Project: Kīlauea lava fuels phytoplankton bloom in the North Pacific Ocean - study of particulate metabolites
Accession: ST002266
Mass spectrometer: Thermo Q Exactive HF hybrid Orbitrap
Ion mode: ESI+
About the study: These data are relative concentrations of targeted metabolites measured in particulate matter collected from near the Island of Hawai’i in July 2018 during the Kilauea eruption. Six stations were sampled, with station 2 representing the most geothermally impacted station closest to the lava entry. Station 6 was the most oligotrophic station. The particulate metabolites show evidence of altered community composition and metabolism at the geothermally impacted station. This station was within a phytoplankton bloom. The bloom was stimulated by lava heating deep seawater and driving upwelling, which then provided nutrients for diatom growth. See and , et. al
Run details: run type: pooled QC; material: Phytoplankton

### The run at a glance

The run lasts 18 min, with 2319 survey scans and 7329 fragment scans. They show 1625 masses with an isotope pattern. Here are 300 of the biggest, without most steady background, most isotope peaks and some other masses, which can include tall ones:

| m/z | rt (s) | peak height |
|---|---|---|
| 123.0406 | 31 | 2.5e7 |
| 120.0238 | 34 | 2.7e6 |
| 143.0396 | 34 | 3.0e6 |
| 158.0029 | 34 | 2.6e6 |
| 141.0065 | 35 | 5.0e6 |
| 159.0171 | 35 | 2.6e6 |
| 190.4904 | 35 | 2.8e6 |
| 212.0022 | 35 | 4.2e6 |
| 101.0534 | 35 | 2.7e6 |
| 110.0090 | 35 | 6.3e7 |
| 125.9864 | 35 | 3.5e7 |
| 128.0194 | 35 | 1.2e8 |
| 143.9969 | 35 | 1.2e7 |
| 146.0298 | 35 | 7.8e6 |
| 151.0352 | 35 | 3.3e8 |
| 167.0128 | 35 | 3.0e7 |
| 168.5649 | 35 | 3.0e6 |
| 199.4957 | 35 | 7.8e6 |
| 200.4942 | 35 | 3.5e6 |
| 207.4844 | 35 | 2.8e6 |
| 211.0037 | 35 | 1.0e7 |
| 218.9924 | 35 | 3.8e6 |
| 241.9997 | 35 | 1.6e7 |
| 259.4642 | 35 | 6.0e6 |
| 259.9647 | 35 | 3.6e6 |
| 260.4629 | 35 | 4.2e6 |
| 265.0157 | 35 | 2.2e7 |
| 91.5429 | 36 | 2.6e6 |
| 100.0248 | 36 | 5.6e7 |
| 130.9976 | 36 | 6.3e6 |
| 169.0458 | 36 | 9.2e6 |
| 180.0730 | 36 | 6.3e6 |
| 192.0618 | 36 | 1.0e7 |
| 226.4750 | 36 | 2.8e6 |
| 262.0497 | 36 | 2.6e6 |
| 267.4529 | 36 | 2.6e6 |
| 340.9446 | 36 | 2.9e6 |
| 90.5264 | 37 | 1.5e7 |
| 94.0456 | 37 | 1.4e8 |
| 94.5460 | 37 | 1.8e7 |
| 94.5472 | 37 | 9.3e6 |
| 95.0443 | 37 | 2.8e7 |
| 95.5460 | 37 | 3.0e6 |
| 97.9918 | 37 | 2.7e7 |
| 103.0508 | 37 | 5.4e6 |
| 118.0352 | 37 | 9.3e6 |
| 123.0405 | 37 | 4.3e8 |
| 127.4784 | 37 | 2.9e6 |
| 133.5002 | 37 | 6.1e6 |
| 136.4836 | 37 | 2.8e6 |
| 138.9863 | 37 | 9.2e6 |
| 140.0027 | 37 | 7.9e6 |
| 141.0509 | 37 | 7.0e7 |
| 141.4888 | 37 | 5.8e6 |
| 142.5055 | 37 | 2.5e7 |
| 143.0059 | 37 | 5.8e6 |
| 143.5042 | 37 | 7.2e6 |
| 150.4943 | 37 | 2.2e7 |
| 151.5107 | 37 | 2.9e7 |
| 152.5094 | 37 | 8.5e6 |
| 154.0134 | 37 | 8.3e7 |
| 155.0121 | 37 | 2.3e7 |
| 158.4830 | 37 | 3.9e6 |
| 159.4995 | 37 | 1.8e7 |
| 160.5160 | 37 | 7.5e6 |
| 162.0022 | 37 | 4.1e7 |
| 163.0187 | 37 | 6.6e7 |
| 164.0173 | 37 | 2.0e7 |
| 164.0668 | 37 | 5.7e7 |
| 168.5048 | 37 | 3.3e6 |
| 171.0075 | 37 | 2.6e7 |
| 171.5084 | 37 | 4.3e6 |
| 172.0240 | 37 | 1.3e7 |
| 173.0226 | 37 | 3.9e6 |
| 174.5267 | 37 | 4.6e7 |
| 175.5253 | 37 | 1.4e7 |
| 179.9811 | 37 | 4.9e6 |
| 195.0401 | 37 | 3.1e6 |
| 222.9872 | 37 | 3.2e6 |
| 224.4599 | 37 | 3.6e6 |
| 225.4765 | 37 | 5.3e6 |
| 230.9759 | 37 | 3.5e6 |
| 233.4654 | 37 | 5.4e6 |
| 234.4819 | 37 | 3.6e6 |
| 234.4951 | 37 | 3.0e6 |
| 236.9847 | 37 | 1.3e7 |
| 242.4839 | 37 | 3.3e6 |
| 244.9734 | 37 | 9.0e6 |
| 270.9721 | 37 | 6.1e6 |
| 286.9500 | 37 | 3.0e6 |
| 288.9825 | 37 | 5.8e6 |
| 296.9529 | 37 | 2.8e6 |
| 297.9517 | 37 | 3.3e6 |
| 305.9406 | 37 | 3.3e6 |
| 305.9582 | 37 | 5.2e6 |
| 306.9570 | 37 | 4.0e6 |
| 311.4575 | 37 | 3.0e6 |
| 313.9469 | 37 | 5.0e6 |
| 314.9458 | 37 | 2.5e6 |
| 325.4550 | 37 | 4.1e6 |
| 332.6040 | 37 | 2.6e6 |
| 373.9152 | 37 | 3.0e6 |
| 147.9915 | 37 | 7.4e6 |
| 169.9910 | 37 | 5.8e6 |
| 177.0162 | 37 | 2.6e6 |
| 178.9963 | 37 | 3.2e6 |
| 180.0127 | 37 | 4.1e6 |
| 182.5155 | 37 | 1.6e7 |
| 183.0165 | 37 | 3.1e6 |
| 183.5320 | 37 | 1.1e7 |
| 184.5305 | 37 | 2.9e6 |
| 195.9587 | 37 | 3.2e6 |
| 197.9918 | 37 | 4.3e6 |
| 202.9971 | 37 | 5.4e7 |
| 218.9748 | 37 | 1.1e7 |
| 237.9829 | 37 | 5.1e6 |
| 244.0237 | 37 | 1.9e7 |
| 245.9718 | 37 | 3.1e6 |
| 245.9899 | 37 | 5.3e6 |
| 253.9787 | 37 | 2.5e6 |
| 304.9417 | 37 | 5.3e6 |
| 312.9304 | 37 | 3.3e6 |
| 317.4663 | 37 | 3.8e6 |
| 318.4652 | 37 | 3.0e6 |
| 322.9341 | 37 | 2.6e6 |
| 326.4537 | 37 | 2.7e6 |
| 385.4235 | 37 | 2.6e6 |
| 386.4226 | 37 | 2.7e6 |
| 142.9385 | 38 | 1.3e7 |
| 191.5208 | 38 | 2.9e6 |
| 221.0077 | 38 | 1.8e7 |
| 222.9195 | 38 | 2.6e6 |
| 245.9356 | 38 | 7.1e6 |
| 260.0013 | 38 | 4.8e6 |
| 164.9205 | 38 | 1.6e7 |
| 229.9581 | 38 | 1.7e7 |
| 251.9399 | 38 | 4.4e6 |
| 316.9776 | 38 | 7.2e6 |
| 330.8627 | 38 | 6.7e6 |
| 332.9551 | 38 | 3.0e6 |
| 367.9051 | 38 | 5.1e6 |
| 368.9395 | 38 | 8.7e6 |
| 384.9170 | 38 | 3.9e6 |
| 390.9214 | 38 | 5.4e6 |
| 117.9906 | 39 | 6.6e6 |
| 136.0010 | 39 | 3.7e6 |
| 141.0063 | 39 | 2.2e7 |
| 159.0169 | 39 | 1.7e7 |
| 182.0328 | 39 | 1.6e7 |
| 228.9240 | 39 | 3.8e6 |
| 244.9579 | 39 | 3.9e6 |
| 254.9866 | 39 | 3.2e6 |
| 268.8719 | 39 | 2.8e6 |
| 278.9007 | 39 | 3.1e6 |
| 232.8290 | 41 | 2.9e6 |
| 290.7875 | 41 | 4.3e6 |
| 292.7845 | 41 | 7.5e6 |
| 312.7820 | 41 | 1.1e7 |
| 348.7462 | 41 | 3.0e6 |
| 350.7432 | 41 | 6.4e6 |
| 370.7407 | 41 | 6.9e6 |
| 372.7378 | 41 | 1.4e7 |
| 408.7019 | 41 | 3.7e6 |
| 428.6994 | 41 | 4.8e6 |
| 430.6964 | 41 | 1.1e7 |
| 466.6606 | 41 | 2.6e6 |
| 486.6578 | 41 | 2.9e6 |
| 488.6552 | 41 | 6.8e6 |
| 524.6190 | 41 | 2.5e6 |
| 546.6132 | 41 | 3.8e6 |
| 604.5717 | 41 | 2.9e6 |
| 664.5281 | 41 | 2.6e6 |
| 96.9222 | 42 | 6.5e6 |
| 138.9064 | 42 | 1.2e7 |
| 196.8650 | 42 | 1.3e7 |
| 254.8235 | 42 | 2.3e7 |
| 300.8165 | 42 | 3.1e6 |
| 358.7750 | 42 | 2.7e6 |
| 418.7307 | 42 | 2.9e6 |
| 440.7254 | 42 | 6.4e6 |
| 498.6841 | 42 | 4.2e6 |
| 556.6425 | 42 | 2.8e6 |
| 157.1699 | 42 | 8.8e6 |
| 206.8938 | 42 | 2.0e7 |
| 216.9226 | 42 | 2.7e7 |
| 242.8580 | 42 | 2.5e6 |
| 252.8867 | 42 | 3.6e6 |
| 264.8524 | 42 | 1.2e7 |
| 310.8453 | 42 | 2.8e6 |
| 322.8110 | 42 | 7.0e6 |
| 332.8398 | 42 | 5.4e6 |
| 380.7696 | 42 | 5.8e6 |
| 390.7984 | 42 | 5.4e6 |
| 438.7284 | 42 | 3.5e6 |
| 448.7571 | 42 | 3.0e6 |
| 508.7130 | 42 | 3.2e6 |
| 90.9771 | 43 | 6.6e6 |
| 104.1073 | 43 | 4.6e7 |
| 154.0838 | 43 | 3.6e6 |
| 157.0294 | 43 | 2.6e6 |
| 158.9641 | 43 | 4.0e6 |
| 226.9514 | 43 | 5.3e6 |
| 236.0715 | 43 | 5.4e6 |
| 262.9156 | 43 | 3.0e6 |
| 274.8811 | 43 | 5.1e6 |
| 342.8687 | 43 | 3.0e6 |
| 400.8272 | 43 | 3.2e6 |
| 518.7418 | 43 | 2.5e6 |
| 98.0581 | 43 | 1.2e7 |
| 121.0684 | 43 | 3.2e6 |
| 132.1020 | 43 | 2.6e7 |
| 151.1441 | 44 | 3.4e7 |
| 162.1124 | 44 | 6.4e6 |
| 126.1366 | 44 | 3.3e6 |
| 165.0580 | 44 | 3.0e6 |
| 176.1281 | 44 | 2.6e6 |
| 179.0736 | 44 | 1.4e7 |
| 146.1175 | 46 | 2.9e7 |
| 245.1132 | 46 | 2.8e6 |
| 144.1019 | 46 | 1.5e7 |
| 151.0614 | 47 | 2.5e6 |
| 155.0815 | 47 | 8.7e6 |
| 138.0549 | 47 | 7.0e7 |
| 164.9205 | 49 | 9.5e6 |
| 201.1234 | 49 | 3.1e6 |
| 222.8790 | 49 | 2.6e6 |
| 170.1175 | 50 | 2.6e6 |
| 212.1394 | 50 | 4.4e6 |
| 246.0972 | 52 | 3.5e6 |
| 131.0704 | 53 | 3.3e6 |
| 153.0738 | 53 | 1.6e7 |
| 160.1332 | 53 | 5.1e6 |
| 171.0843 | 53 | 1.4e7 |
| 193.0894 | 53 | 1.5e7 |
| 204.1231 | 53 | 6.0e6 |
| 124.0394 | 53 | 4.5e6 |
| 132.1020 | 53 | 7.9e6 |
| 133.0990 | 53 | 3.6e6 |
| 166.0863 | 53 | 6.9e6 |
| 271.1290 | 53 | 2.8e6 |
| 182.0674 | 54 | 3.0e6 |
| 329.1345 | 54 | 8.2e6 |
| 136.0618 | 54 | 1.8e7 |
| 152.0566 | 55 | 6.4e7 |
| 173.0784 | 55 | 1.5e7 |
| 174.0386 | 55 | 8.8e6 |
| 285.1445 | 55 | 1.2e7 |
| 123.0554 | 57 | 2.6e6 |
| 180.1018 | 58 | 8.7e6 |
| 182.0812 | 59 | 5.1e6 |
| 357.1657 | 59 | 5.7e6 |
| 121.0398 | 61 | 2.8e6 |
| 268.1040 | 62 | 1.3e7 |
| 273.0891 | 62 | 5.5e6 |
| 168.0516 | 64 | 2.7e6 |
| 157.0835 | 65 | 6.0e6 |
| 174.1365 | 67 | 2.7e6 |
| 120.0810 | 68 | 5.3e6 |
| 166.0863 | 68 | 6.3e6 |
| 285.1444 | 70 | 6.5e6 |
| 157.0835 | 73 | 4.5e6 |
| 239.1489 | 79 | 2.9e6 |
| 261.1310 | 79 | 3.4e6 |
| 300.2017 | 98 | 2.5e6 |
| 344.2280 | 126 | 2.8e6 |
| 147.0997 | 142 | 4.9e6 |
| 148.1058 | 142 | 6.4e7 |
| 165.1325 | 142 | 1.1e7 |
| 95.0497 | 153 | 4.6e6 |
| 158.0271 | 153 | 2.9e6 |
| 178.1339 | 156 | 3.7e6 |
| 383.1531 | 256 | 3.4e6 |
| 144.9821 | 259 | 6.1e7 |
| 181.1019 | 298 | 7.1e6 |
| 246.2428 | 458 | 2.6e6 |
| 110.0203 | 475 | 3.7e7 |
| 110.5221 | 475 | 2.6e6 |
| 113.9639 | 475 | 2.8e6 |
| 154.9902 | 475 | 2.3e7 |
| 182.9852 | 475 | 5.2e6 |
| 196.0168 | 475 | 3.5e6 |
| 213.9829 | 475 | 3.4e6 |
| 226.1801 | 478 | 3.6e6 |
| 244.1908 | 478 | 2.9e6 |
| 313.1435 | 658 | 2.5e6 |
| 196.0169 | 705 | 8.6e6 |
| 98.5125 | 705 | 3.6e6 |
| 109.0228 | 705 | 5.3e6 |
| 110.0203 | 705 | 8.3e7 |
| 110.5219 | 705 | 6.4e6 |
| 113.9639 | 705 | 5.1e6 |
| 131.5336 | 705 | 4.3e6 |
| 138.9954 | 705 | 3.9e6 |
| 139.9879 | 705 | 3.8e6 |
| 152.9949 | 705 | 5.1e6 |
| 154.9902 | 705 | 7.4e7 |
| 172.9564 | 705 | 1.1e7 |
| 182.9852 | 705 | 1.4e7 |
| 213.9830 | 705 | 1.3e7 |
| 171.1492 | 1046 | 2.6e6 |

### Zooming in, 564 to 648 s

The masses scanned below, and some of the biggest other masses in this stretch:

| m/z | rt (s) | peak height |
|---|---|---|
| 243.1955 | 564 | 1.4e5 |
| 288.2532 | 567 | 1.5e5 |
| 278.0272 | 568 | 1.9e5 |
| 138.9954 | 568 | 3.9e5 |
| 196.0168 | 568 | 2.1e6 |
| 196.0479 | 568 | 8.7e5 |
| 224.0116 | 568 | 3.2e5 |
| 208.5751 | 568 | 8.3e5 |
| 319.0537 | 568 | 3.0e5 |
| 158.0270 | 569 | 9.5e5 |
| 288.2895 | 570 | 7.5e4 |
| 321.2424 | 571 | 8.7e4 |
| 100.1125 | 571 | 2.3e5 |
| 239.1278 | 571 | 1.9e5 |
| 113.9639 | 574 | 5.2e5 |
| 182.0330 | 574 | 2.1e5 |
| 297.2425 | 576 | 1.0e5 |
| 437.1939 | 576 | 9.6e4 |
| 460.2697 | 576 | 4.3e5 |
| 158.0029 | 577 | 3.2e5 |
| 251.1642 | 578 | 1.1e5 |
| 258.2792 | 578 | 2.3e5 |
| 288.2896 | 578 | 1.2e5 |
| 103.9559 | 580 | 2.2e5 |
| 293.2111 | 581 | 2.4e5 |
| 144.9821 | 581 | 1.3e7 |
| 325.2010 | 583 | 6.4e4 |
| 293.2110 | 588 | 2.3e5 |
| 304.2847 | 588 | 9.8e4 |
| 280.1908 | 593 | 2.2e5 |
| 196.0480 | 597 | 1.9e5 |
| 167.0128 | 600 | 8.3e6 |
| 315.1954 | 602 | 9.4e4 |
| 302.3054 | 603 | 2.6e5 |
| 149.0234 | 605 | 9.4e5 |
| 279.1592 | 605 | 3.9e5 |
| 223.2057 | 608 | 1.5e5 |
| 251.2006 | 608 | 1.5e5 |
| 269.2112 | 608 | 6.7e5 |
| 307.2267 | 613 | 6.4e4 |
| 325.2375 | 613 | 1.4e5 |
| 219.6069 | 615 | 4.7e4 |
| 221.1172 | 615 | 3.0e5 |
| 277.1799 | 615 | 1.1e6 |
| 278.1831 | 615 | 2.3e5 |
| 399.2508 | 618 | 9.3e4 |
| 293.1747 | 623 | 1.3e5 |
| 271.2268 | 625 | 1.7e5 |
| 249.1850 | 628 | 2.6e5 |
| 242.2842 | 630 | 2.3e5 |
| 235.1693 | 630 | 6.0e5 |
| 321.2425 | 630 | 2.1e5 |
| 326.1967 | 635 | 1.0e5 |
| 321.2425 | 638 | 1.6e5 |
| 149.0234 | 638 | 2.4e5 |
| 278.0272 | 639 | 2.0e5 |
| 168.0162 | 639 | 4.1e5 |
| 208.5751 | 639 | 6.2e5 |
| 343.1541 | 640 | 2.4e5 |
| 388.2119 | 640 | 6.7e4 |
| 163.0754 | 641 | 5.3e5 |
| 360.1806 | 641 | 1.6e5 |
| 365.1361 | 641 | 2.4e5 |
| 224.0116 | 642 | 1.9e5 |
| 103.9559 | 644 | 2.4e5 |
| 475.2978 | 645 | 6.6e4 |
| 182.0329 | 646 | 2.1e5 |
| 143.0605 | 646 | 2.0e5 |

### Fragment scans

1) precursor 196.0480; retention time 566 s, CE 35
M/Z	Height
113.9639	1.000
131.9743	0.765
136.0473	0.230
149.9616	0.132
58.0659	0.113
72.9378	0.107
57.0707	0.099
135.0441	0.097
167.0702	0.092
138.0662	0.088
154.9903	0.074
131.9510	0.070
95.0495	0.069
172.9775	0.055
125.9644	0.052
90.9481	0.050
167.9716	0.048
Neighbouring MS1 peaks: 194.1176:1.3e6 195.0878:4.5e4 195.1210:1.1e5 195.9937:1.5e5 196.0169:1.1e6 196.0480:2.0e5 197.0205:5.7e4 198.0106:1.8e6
Reads as multiply charged ion. Another ion of the same compound would help confirm this. The spectrum may be mixed.

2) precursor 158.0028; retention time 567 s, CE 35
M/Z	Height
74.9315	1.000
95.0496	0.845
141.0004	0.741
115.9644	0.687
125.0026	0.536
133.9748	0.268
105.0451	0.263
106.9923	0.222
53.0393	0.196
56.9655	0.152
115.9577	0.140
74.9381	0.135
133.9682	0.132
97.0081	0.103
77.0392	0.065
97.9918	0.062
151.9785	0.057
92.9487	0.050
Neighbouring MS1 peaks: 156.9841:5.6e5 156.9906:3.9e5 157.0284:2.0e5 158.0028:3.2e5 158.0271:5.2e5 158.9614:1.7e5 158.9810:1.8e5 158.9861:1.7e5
Formula: undetermined. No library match. The spectrum may be mixed.

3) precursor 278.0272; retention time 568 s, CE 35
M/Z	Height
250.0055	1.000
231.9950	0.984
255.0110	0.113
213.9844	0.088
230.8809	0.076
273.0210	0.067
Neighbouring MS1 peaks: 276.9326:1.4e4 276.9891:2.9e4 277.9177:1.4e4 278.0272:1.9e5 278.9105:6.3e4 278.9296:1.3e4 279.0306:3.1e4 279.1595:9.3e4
Reads as metal adduct ion.

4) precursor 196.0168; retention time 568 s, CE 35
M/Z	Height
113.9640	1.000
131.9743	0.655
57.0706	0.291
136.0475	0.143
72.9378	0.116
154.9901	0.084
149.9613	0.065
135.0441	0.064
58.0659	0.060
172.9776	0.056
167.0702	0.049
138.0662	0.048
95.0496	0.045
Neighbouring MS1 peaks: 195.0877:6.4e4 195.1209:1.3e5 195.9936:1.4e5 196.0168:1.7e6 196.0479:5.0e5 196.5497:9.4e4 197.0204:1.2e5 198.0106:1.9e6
Reads as inorganic or metal-containing ion.

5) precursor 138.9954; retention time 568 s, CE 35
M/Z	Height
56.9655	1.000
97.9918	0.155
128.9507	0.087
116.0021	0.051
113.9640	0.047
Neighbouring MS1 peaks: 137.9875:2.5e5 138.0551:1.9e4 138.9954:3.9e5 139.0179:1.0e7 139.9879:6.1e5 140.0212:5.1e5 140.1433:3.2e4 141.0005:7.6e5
Reads as inorganic or metal-containing ion. The spectrum may be mixed.

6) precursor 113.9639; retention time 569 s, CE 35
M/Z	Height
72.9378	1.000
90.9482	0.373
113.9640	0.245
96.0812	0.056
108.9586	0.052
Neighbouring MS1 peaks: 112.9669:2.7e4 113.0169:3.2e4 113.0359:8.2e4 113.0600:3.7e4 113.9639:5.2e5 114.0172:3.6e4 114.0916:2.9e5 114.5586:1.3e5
Likely iron adduct ion: FeC2H4NO+.

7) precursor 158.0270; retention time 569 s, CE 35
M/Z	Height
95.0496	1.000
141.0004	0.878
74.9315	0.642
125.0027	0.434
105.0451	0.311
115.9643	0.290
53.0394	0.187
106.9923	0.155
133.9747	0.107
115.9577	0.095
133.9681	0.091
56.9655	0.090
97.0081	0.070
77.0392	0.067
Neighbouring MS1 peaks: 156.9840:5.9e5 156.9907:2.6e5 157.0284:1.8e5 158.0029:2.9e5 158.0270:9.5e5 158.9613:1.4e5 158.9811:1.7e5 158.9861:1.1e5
The ion is C6H8NO2S+.
Assigned peaks:
53.0394 = C4H5+
77.0392 = C6H5+
95.0496 = C6H7O+
141.0004 = C6H5O2S+

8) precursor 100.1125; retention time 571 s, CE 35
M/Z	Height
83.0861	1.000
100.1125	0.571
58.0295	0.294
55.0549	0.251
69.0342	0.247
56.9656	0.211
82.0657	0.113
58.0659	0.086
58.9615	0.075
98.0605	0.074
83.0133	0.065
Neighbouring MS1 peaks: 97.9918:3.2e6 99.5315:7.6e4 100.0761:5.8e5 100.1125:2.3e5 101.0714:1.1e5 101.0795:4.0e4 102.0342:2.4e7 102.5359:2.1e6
[M+H]+, C6H13N, C1CCC(N)CC1, Cyclohexylamine [level 2].
Assigned peaks:
55.0549 = C4H7+
83.0861 = C6H11+
100.1125 = C6H14N+ precursor

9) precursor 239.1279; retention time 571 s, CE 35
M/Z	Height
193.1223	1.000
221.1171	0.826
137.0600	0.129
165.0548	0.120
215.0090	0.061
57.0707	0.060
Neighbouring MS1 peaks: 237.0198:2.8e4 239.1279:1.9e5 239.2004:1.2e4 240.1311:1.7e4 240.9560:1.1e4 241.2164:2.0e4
Likely formula C13H18O4 ([M+H]+, ion C13H19O4+).
Assigned peaks:
57.0707 = C4H9+
137.0600 = C8H9O2+
165.0548 = C9H9O3+
193.1223 = C12H17O2+
221.1171 = C13H17O3+

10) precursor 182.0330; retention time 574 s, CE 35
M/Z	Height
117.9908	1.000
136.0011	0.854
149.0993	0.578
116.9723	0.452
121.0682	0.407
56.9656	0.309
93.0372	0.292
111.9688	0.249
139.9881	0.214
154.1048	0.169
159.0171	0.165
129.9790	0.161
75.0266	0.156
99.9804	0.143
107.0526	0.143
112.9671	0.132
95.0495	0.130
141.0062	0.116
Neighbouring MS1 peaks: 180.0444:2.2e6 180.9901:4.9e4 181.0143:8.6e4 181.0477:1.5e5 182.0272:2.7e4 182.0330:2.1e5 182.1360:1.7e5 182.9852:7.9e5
Formula: undetermined. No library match. The spectrum may be mixed.

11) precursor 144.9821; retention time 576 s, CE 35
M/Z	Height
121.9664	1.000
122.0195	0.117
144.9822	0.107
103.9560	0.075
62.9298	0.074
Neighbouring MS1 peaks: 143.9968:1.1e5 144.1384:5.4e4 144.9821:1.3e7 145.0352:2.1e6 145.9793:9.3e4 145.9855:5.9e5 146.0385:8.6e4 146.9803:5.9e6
Reads as inorganic or metal-containing ion.

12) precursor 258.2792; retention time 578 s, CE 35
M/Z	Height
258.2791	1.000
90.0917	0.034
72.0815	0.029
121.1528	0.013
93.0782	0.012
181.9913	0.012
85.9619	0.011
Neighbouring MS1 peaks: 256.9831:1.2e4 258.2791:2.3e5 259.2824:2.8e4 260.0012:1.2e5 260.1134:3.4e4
The ion is C16H36NO+.
Assigned peaks:
72.0815 = C4H10N+
90.0917 = C4H12NO+
258.2791 = C16H36NO+ precursor

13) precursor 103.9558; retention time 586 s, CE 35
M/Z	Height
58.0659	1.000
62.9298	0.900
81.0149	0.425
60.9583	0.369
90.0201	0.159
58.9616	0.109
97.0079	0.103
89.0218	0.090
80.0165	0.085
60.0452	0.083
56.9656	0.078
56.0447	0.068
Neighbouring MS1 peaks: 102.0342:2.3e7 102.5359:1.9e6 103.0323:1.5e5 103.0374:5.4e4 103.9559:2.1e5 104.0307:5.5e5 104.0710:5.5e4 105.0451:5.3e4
Formula: undetermined. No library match. The spectrum may be mixed.

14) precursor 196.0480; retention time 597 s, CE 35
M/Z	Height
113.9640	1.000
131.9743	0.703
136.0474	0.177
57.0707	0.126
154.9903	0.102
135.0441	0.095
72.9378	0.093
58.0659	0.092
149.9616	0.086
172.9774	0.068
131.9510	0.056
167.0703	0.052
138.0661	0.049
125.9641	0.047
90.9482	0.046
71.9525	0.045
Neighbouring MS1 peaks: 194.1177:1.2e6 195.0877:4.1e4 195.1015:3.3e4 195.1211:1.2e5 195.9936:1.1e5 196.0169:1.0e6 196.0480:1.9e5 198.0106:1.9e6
Formula: undetermined. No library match. The spectrum may be mixed.

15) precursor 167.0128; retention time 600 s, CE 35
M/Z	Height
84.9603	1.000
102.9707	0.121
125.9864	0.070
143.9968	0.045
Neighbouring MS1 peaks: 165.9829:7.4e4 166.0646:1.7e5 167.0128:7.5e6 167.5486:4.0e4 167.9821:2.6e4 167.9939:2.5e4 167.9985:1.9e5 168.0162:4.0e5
Likely calcium adduct ion: CaC5H7N2O2+.

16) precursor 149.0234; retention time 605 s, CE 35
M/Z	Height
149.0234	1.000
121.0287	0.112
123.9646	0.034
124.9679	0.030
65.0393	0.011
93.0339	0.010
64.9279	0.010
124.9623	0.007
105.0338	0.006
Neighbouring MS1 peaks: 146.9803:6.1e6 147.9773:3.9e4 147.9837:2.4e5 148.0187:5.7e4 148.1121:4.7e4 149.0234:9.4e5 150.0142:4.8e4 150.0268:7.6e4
The ion is C8H5O3+. May be an in-source fragment.
Assigned peaks:
65.0393 = C5H5+
93.0339 = C6H5O+
105.0338 = C7H5O+
121.0287 = C7H5O2+
149.0234 = C8H5O3+ precursor

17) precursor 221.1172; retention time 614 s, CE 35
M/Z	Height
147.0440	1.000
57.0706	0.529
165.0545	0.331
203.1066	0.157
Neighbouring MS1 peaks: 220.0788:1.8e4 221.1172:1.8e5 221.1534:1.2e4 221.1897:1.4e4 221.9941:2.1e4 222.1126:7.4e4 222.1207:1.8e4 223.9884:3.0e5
The ion is C13H17O3+.
Assigned peaks:
57.0706 = C4H9+
147.0440 = C9H7O2+
165.0545 = C9H9O3+
203.1066 = C13H15O2+

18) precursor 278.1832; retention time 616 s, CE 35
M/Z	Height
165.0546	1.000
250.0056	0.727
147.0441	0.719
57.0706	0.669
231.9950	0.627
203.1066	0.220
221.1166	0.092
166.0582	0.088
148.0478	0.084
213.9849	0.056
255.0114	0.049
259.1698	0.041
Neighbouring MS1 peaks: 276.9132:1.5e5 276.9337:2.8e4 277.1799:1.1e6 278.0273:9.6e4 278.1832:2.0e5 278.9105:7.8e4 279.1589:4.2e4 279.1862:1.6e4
Likely formula C17H24O3 ([M+H]+, ion C17H25O3+). The selected precursor is its M+1 isotope peak.

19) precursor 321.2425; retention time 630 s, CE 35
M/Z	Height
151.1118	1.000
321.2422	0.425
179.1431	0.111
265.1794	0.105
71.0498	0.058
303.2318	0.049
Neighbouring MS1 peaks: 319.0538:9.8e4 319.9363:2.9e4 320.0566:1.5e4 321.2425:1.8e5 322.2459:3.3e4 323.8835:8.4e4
The ion is C20H33O3+.
Assigned peaks:
71.0498 = C4H7O+
151.1118 = C10H15O+
179.1431 = C12H19O+
303.2318 = C20H31O2+
321.2422 = C20H33O3+ precursor

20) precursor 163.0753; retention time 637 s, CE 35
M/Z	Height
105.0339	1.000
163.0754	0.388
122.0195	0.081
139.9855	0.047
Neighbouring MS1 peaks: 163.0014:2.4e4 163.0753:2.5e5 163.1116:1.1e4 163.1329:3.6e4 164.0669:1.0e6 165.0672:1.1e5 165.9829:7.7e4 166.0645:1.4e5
The ion is C10H11O2+.
Assigned peaks:
105.0339 = C7H5O+
163.0754 = C10H11O2+ precursor
Candidates for C10H10O2 [M+H]+, with the chance of each:
Allyl benzoate, C=CCOC(=O)c1ccccc1 (0.48)
Benzoylacetone, CC(=O)CC(=O)c1ccccc1 (0.17)
other (0.35)

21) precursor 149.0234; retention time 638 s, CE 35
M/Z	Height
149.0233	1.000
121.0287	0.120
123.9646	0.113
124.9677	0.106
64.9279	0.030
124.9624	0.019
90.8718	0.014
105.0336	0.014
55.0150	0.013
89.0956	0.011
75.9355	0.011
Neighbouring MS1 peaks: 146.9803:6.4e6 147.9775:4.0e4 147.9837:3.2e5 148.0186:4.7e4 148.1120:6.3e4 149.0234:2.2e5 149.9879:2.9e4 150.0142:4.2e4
Best ion formula, uncertain: C8H5O3+. May be an in-source fragment.

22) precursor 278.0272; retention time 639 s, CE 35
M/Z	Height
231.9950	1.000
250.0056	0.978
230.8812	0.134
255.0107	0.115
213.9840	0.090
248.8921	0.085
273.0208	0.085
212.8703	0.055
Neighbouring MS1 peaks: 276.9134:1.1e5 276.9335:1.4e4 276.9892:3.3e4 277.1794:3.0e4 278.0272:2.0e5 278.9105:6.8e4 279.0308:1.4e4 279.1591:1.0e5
Reads as metal adduct ion.

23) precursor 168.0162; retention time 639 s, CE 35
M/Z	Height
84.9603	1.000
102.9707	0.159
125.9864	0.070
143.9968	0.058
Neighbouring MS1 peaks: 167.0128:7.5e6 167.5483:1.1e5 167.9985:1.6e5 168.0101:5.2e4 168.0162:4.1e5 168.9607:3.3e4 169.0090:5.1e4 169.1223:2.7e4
Reads as inorganic or metal-containing ion.

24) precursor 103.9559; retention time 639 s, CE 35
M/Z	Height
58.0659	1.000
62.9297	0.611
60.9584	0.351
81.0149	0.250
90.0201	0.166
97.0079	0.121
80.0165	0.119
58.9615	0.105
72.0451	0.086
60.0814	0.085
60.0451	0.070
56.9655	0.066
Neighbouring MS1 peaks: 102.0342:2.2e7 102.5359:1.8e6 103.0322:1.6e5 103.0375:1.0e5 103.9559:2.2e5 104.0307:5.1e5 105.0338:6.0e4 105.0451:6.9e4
Formula: undetermined. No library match. The spectrum may be mixed.

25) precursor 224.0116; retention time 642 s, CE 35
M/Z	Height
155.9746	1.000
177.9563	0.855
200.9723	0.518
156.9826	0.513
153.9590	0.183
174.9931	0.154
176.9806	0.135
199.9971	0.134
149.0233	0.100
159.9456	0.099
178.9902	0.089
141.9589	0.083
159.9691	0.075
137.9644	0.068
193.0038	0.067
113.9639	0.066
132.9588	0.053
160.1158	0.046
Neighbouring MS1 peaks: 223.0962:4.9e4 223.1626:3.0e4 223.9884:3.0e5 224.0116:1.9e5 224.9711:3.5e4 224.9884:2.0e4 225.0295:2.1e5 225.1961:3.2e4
Reads as inorganic or metal-containing ion. The spectrum may be mixed.

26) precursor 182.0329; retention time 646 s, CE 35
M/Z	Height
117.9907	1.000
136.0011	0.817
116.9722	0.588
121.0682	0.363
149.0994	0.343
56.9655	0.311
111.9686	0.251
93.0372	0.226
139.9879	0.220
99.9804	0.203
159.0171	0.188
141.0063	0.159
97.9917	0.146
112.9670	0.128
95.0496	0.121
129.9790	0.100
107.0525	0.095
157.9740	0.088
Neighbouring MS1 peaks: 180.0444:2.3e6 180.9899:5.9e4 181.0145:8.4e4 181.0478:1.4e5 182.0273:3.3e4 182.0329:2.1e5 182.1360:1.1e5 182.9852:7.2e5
Formula: undetermined. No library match.

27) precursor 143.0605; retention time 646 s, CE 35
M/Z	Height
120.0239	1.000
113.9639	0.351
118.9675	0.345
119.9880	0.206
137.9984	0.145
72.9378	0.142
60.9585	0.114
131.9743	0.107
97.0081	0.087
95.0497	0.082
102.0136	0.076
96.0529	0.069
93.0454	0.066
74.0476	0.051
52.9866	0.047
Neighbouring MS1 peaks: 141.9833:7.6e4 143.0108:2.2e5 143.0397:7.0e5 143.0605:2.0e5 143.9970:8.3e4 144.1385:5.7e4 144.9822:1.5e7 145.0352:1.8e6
Formula: undetermined. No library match. The spectrum may be mixed.

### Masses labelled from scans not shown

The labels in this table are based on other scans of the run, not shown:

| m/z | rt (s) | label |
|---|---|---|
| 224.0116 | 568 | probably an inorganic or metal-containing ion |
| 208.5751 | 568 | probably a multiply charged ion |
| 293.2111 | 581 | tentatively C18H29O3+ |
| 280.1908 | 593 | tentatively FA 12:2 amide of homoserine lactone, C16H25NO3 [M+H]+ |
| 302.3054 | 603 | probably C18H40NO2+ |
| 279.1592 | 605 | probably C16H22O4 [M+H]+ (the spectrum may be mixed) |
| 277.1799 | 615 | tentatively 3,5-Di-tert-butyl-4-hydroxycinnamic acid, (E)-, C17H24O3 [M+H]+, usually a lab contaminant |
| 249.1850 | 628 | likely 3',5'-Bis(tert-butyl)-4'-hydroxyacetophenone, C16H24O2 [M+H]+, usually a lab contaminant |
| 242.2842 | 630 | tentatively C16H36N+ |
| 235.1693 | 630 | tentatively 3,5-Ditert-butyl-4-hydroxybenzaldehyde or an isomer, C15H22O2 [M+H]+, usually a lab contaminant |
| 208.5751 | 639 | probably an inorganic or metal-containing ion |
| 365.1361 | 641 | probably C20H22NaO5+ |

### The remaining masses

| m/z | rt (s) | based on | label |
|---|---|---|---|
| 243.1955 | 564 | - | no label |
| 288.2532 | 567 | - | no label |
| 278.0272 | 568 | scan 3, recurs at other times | probably a metal adduct ion (perhaps background, or a peak's tail) |
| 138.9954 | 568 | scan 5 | probably an inorganic or metal-containing ion |
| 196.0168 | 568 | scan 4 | probably an inorganic or metal-containing ion |
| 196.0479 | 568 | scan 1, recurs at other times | probably a multiply charged ion (perhaps background, or a peak's tail) |
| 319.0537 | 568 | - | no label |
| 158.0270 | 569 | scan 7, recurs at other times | C6H8NO2S+ (perhaps background, or a peak's tail) |
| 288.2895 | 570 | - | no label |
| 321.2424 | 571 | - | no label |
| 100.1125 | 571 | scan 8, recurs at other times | putatively Cyclohexylamine, C6H13N [M+H]+, usually a lab contaminant (perhaps background, or a peak's tail) |
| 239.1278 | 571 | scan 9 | probably C13H18O4 [M+H]+ |
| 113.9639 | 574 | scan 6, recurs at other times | probably an iron adduct ion (perhaps background, or a peak's tail) |
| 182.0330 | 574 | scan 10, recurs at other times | no label (perhaps background, or a peak's tail) |
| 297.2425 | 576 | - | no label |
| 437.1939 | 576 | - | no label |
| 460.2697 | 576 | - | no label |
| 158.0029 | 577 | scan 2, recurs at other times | no label (perhaps background, or a peak's tail) |
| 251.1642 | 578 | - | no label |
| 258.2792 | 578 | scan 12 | C16H36NO+ |
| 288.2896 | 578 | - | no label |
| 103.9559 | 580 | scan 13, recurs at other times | no label (perhaps background, or a peak's tail) |
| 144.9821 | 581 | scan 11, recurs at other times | probably an inorganic or metal-containing ion (perhaps background, or a peak's tail) |
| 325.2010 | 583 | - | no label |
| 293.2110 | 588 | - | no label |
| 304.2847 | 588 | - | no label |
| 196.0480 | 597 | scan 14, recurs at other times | no label (perhaps background, or a peak's tail) |
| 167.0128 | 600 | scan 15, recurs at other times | probably a calcium adduct ion (perhaps background, or a peak's tail) |
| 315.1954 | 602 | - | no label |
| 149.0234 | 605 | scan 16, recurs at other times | C8H5O3+ (perhaps background, or a peak's tail) |
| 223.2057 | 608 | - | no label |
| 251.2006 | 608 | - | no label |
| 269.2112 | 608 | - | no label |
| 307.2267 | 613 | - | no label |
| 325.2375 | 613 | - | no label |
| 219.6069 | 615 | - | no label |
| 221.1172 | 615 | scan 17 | C13H17O3+ |
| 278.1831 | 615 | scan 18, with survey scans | probably an isotope peak of 277.1799 |
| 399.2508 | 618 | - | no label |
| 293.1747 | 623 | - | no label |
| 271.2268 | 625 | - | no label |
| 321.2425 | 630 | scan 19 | C20H33O3+ |
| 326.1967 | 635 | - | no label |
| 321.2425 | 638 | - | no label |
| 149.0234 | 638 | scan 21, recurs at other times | tentatively C8H5O3+ (perhaps background, or a peak's tail) |
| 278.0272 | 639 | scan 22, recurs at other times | probably a metal adduct ion (perhaps background, or a peak's tail) |
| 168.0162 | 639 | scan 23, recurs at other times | probably an inorganic or metal-containing ion (perhaps background, or a peak's tail) |
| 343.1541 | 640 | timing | probably [M+H]+ of the molecule that gives 365.1361 (C20H22O5) |
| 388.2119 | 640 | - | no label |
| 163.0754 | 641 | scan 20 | C10H11O2+ |
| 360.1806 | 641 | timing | probably [M+NH4]+ of the molecule that gives 365.1361 (C20H22O5) |
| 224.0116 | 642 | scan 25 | probably an inorganic or metal-containing ion |
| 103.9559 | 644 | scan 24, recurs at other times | no label (perhaps background, or a peak's tail) |
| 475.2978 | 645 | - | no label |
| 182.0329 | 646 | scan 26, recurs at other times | no label (perhaps background, or a peak's tail) |
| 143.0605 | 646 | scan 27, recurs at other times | no label (perhaps background, or a peak's tail) |

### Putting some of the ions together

- At 641 s, 3 masses probably come from one molecule, C20H22O5: 365.1361 [M+Na]+, 343.1541 [M+H]+ and 360.1806 [M+NH4]+.